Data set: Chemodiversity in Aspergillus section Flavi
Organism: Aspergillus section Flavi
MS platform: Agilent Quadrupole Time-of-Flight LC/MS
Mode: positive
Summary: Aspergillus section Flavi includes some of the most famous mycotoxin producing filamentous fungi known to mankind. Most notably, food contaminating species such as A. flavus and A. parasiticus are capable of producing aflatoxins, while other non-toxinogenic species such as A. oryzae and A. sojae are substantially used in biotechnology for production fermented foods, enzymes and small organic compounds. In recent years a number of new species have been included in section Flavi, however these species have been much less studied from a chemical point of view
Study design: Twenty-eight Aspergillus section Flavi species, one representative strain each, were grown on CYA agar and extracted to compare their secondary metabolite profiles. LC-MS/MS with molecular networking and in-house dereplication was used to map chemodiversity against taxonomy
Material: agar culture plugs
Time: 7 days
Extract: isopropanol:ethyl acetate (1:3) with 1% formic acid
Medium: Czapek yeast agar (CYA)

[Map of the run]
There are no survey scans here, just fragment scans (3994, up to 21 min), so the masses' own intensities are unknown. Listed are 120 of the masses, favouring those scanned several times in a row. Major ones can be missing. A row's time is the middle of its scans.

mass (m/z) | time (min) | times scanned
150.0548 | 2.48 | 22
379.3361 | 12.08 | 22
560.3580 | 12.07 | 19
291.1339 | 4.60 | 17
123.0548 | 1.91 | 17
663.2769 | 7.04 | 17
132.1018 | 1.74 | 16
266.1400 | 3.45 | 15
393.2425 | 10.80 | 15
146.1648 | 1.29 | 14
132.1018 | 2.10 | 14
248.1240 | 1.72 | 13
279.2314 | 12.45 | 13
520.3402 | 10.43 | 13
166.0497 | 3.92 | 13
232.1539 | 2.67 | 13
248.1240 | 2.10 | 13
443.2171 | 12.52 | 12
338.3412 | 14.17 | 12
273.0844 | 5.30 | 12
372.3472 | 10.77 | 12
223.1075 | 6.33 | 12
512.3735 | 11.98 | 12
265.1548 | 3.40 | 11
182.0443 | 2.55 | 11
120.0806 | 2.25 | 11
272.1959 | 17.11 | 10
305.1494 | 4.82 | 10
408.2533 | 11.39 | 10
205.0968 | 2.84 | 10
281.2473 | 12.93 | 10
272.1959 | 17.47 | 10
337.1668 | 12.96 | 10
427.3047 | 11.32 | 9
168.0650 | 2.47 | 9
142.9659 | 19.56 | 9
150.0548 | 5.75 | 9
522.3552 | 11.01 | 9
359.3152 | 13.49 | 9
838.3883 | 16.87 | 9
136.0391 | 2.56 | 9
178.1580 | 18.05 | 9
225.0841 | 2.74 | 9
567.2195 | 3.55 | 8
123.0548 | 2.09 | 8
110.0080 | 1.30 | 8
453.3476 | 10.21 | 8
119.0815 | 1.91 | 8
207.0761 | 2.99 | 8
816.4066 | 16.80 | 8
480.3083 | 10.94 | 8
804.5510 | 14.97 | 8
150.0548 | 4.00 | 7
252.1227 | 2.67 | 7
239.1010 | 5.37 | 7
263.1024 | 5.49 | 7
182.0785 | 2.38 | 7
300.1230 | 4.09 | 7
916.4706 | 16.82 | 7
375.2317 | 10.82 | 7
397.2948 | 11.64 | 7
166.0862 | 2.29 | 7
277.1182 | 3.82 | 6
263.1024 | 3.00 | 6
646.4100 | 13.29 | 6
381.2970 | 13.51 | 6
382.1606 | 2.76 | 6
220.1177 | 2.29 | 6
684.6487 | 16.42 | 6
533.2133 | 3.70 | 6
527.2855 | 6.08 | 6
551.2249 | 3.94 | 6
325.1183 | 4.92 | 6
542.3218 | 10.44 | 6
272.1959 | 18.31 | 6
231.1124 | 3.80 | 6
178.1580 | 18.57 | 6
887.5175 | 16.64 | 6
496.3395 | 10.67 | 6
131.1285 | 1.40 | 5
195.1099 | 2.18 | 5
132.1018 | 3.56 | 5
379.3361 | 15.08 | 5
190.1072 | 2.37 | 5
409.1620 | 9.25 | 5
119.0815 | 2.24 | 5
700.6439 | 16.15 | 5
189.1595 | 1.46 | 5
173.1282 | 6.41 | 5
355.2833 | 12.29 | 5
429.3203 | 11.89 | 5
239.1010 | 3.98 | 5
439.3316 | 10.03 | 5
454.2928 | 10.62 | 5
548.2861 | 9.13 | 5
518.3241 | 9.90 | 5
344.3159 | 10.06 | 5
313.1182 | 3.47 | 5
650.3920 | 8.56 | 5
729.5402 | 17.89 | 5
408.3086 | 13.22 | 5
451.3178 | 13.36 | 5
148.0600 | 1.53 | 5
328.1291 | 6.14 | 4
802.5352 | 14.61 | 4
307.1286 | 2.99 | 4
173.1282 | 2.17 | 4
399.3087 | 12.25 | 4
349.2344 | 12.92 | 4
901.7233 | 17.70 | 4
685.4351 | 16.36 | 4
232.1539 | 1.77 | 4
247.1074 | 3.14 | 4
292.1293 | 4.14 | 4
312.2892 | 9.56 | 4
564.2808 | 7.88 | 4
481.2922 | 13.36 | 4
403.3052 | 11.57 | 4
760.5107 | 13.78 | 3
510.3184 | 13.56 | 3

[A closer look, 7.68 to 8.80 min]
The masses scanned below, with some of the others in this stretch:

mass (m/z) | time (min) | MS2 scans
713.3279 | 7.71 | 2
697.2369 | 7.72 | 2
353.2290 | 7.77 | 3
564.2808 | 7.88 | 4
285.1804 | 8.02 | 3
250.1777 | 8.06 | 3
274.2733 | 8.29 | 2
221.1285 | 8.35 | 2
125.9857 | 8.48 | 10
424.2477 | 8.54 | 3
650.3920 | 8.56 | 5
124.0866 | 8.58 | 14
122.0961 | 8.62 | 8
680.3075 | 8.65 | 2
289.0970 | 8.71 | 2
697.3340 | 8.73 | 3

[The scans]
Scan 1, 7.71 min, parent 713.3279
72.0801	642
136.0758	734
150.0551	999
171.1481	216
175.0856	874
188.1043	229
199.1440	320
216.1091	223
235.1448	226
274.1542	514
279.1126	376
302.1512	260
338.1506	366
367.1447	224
Fragments with one fitting formula: 136.0758 C8H10NO+, 72.0801 C4H10N+. Formula: undetermined. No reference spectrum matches.

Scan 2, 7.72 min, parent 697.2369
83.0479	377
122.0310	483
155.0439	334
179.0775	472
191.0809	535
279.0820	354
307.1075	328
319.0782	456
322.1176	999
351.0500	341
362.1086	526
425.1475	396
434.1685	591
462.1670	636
Fragments with one fitting formula: 155.0439 C6H7N2O3+. Formula: undetermined. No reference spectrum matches.

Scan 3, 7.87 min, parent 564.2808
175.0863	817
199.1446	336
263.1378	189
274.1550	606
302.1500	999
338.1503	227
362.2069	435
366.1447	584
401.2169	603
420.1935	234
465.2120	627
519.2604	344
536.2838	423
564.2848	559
Mass differences fit CO to 536.2838, CH3NO to 519.2604. Formula: undetermined. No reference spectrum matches.

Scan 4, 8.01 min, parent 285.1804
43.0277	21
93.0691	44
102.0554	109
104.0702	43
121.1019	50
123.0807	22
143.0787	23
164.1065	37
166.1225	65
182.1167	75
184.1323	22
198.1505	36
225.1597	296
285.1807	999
Ion C14H25N2O4+, likely [M+H]+ of C14H24N2O4; structure open. Likely class: Carboxylic acids and derivatives.
Annotated peaks: 285.1807 precursor; 225.1597 C12H21N2O2+ loss of C2H4O2; 184.1323 C10H18NO2+; 182.1167 C10H16NO2+; 166.1225 C10H16NO+; 164.1065 C10H14NO+; 123.0807 C8H11O+; 104.0702 C4H10NO2+; 102.0554 C4H8NO2+; 93.0691 C7H9+

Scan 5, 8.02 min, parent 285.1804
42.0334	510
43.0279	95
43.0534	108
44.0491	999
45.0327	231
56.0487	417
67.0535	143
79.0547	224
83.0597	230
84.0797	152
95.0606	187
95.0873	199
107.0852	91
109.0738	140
Ion C14H25N2O4+, likely [M+H]+ of C14H24N2O4; structure open. This scan alone may not settle the call.
Annotated peaks: 107.0852 C8H11+; 95.0606 C5H7N2+; 84.0797 C5H10N+; 83.0597 C4H7N2+; 79.0547 C6H7+; 67.0535 C5H7+; 56.0487 C3H6N+; 45.0327 C2H5O+; 44.0491 C2H6N+; 43.0534 C3H7+; 42.0334 C2H4N+

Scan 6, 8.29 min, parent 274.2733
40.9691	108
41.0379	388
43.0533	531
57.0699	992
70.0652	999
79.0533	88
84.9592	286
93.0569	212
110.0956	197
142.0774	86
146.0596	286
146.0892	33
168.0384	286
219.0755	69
Composition C16H36NO2+; not identified further. Likely class: Fatty Acyls.
Annotated peaks: 79.0533 C6H7+; 57.0699 C4H9+; 43.0533 C3H7+; 41.0379 C3H5+

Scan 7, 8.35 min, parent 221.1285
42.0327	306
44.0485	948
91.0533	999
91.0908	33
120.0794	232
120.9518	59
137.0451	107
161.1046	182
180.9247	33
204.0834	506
Tentative composition C12H17N2O2+.
Annotated peaks: 91.0533 C7H7+; 44.0485 C2H6N+

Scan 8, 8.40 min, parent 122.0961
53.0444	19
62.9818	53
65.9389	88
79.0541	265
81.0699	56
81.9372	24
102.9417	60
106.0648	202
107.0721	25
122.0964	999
Ion C8H12N+, likely [M+H]+ of C8H11N; structure open. Likely class: Benzene and substituted derivatives.
Annotated peaks: 122.0964 precursor; 106.0648 C7H8N+ loss of CH4; 81.0699 C6H9+ loss of C2H3N; 79.0541 C6H7+ loss of C2H5N

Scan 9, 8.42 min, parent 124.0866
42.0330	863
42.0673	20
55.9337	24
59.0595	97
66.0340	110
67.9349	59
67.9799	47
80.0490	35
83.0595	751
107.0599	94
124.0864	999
Composition C6H10N3+; not identified further.
Annotated peaks: 124.0864 precursor; 107.0599 C6H7N2+ loss of NH3; 83.0595 C4H7N2+ loss of C2H3N; 80.0490 C5H6N+ loss of CH4N2; 66.0340 C4H4N+ loss of C2H6N2; 59.0595 C2H7N2+ loss of C4H3N; 42.0330 C2H4N+ loss of C4H6N2

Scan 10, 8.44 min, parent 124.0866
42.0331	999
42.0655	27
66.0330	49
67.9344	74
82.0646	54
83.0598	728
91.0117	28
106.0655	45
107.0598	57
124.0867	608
Composition C6H10N3+; not identified further.
Annotated peaks: 124.0867 precursor; 107.0598 C6H7N2+ loss of NH3; 83.0598 C4H7N2+ loss of C2H3N; 82.0646 C5H8N+ loss of CH2N2; 66.0330 C4H4N+ loss of C2H6N2; 42.0331 C2H4N+ loss of C4H6N2

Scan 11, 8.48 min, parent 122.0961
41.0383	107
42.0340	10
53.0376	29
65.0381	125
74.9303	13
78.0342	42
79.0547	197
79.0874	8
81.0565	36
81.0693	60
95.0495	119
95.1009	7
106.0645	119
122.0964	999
Composition C8H12N+; not identified further. Likely class: Pyridines and derivatives.
Annotated peaks: 122.0964 precursor; 106.0645 C7H8N+ loss of CH4; 81.0693 C6H9+ loss of C2H3N; 79.0547 C6H7+ loss of C2H5N; 78.0342 C5H4N+ loss of C3H8; 65.0381 C5H5+ loss of C3H7N; 53.0376 C4H5+ loss of C4H7N; 42.0340 C2H4N+ loss of C6H8; 41.0383 C3H5+ loss of C5H7N

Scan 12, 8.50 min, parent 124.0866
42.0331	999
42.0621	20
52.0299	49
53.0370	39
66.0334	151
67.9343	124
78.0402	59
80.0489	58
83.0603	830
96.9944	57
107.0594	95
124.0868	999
Composition C6H10N3+; not identified further.
Annotated peaks: 124.0868 precursor; 107.0594 C6H7N2+ loss of NH3; 83.0603 C4H7N2+ loss of C2H3N; 80.0489 C5H6N+ loss of CH4N2; 66.0334 C4H4N+ loss of C2H6N2; 42.0331 C2H4N+ loss of C4H6N2

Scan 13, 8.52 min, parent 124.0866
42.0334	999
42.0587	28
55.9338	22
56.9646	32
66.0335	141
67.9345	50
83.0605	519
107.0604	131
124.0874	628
Composition C6H10N3+; not identified further.
Annotated peaks: 124.0874 precursor; 107.0604 C6H7N2+ loss of NH3; 83.0605 C4H7N2+ loss of C2H3N; 66.0335 C4H4N+ loss of C2H6N2; 42.0334 C2H4N+ loss of C4H6N2

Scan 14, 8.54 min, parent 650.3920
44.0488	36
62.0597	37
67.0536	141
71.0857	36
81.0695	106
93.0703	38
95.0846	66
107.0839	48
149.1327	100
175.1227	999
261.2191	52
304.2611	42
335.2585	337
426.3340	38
Fragments with one fitting formula: 149.1327 C11H17+, 95.0846 C7H11+, 81.0695 C6H9+, 67.0536 C5H7+. Formula: undetermined. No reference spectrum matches.

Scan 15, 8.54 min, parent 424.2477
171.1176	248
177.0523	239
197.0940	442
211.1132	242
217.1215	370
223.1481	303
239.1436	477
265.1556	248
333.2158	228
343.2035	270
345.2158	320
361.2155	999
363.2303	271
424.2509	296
Tentative composition C26H34NO4+.
Annotated peaks: 424.2509 precursor; 363.2303 C25H31O2+ loss of CH3NO2; 361.2155 C25H29O2+ loss of CH5NO2; 343.2035 C25H27O+; 239.1436 C17H19O+; 223.1481 C17H19+; 217.1215 C14H17O2+

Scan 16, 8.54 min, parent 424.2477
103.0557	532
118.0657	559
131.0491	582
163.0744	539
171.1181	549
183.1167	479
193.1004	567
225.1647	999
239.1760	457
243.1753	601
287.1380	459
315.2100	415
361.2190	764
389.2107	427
Tentative composition C26H34NO4+. This scan alone may not settle the call.
Annotated peaks: 389.2107 C26H29O3+ loss of H2O + NH3; 315.2100 C24H27+; 193.1004 C15H13+; 183.1167 C14H15+; 163.0744 C10H11O2+; 131.0491 C9H7O+

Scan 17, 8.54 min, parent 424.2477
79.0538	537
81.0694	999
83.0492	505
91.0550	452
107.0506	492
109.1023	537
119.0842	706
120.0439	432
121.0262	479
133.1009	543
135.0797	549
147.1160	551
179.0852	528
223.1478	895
Tentative composition C26H34NO4+. This scan alone may not settle the call.
Annotated peaks: 223.1478 C17H19+; 179.0852 C14H11+; 147.1160 C11H15+; 135.0797 C9H11O+; 133.1009 C10H13+; 83.0492 C5H7O+; 81.0694 C6H9+; 79.0538 C6H7+

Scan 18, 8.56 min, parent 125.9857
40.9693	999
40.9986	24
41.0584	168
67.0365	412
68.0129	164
Likely inorganic or metal-containing ion. This scan alone may not settle the call.

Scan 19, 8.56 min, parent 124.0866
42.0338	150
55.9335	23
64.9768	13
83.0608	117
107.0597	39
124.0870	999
Composition C6H10N3+; not identified further.
Annotated peaks: 124.0870 precursor; 107.0597 C6H7N2+ loss of NH3; 83.0608 C4H7N2+ loss of C2H3N; 42.0338 C2H4N+ loss of C4H6N2

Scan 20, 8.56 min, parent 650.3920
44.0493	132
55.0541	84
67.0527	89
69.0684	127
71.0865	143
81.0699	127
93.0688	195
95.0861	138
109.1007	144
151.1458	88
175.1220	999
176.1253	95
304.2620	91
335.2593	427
Fragments with one fitting formula: 109.1007 C8H13+, 95.0861 C7H11+, 93.0688 C7H9+, 81.0699 C6H9+, 55.0541 C4H7+, 44.0493 C2H6N+. Formula: undetermined. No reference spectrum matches.

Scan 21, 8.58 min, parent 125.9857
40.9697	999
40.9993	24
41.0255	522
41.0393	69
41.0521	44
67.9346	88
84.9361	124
Likely inorganic or metal-containing ion. This scan alone may not settle the call.

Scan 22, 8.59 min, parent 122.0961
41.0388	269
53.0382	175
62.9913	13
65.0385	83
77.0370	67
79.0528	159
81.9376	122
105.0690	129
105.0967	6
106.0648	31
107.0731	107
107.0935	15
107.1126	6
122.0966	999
Composition C8H12N+; not identified further.
Annotated peaks: 122.0966 precursor; 107.0731 C7H9N+•; 106.0648 C7H8N+ loss of CH4; 105.0690 C8H9+ loss of NH3; 65.0385 C5H5+ loss of C3H7N; 53.0382 C4H5+ loss of C4H7N; 41.0388 C3H5+ loss of C5H7N

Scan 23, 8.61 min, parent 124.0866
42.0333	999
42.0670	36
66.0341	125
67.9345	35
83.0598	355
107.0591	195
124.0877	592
Composition C6H10N3+; not identified further.
Annotated peaks: 124.0877 precursor; 107.0591 C6H7N2+ loss of NH3; 83.0598 C4H7N2+ loss of C2H3N; 66.0341 C4H4N+ loss of C2H6N2; 42.0333 C2H4N+ loss of C4H6N2

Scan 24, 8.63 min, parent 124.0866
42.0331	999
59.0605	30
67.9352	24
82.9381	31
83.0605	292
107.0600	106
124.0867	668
Composition C6H10N3+; not identified further.
Annotated peaks: 124.0867 precursor; 107.0600 C6H7N2+ loss of NH3; 83.0605 C4H7N2+ loss of C2H3N; 42.0331 C2H4N+ loss of C4H6N2

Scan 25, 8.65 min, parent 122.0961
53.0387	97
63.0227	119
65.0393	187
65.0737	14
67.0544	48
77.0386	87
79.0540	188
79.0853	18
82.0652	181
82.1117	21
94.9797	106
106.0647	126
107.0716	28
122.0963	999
Composition C8H12N+; not identified further.
Annotated peaks: 122.0963 precursor; 106.0647 C7H8N+ loss of CH4; 82.0652 C5H8N+ loss of C3H4; 79.0540 C6H7+ loss of C2H5N; 77.0386 C6H5+ loss of C2H7N; 67.0544 C5H7+ loss of C3H5N; 65.0393 C5H5+ loss of C3H7N; 63.0227 C5H3+ loss of C3H9N; 53.0387 C4H5+ loss of C4H7N

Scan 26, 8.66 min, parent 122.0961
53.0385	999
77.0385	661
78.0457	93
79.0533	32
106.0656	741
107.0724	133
Composition C8H12N+; not identified further. Likely class: Pyridines and derivatives.
Annotated peaks: 107.0724 C7H9N+•; 106.0656 C7H8N+ loss of CH4; 77.0385 C6H5+ loss of C2H7N; 53.0385 C4H5+ loss of C4H7N

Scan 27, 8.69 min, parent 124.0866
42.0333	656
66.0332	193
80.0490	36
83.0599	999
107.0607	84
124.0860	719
Composition C6H10N3+; not identified further.
Annotated peaks: 124.0860 precursor; 107.0607 C6H7N2+ loss of NH3; 83.0599 C4H7N2+ loss of C2H3N; 66.0332 C4H4N+ loss of C2H6N2; 42.0333 C2H4N+ loss of C4H6N2

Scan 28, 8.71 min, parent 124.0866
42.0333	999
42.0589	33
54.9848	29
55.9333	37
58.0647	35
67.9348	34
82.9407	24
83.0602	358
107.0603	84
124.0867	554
Composition C6H10N3+; not identified further.
Annotated peaks: 124.0867 precursor; 107.0603 C6H7N2+ loss of NH3; 83.0602 C4H7N2+ loss of C2H3N; 42.0333 C2H4N+ loss of C4H6N2

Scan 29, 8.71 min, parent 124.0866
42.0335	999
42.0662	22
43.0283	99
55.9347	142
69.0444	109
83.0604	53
Ion C6H10N3+, likely [M+H]+ of C6H9N3; structure open.
Possible structures for C6H9N3 [M+H]+ (probability): 2,4,6-trimethyl-1,3,5-triazine, Cc1nc(C)nc(C)n1: 0.18; none of these: 0.82
Annotated peaks: 83.0604 C4H7N2+ loss of C2H3N; 69.0444 C3H5N2+ loss of C3H5N; 42.0335 C2H4N+ loss of C4H6N2

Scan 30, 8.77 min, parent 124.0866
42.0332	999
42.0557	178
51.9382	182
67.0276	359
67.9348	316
Composition C6H10N3+; not identified further. This scan alone may not settle the call.

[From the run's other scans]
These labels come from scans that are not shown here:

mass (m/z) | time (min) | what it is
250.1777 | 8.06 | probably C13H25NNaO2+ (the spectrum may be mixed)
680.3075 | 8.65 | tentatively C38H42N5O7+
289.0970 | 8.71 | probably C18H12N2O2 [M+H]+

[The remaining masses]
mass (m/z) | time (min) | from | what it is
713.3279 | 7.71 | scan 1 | no label
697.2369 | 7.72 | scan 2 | no label
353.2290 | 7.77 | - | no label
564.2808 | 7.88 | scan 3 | no label
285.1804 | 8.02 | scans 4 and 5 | probably C14H24N2O4 [M+H]+
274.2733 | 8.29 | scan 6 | C16H36NO2+
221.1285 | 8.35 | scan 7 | tentatively C12H17N2O2+
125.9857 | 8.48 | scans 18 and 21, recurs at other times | probably an inorganic or metal-containing ion (perhaps background, or a peak's tail)
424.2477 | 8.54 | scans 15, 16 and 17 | tentatively C26H34NO4+
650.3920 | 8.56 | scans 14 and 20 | no label
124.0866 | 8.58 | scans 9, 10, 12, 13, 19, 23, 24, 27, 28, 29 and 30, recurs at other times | probably C6H9N3 [M+H]+ (perhaps background, or a peak's tail)
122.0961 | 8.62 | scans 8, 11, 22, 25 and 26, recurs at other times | probably C8H11N [M+H]+ (perhaps background, or a peak's tail)
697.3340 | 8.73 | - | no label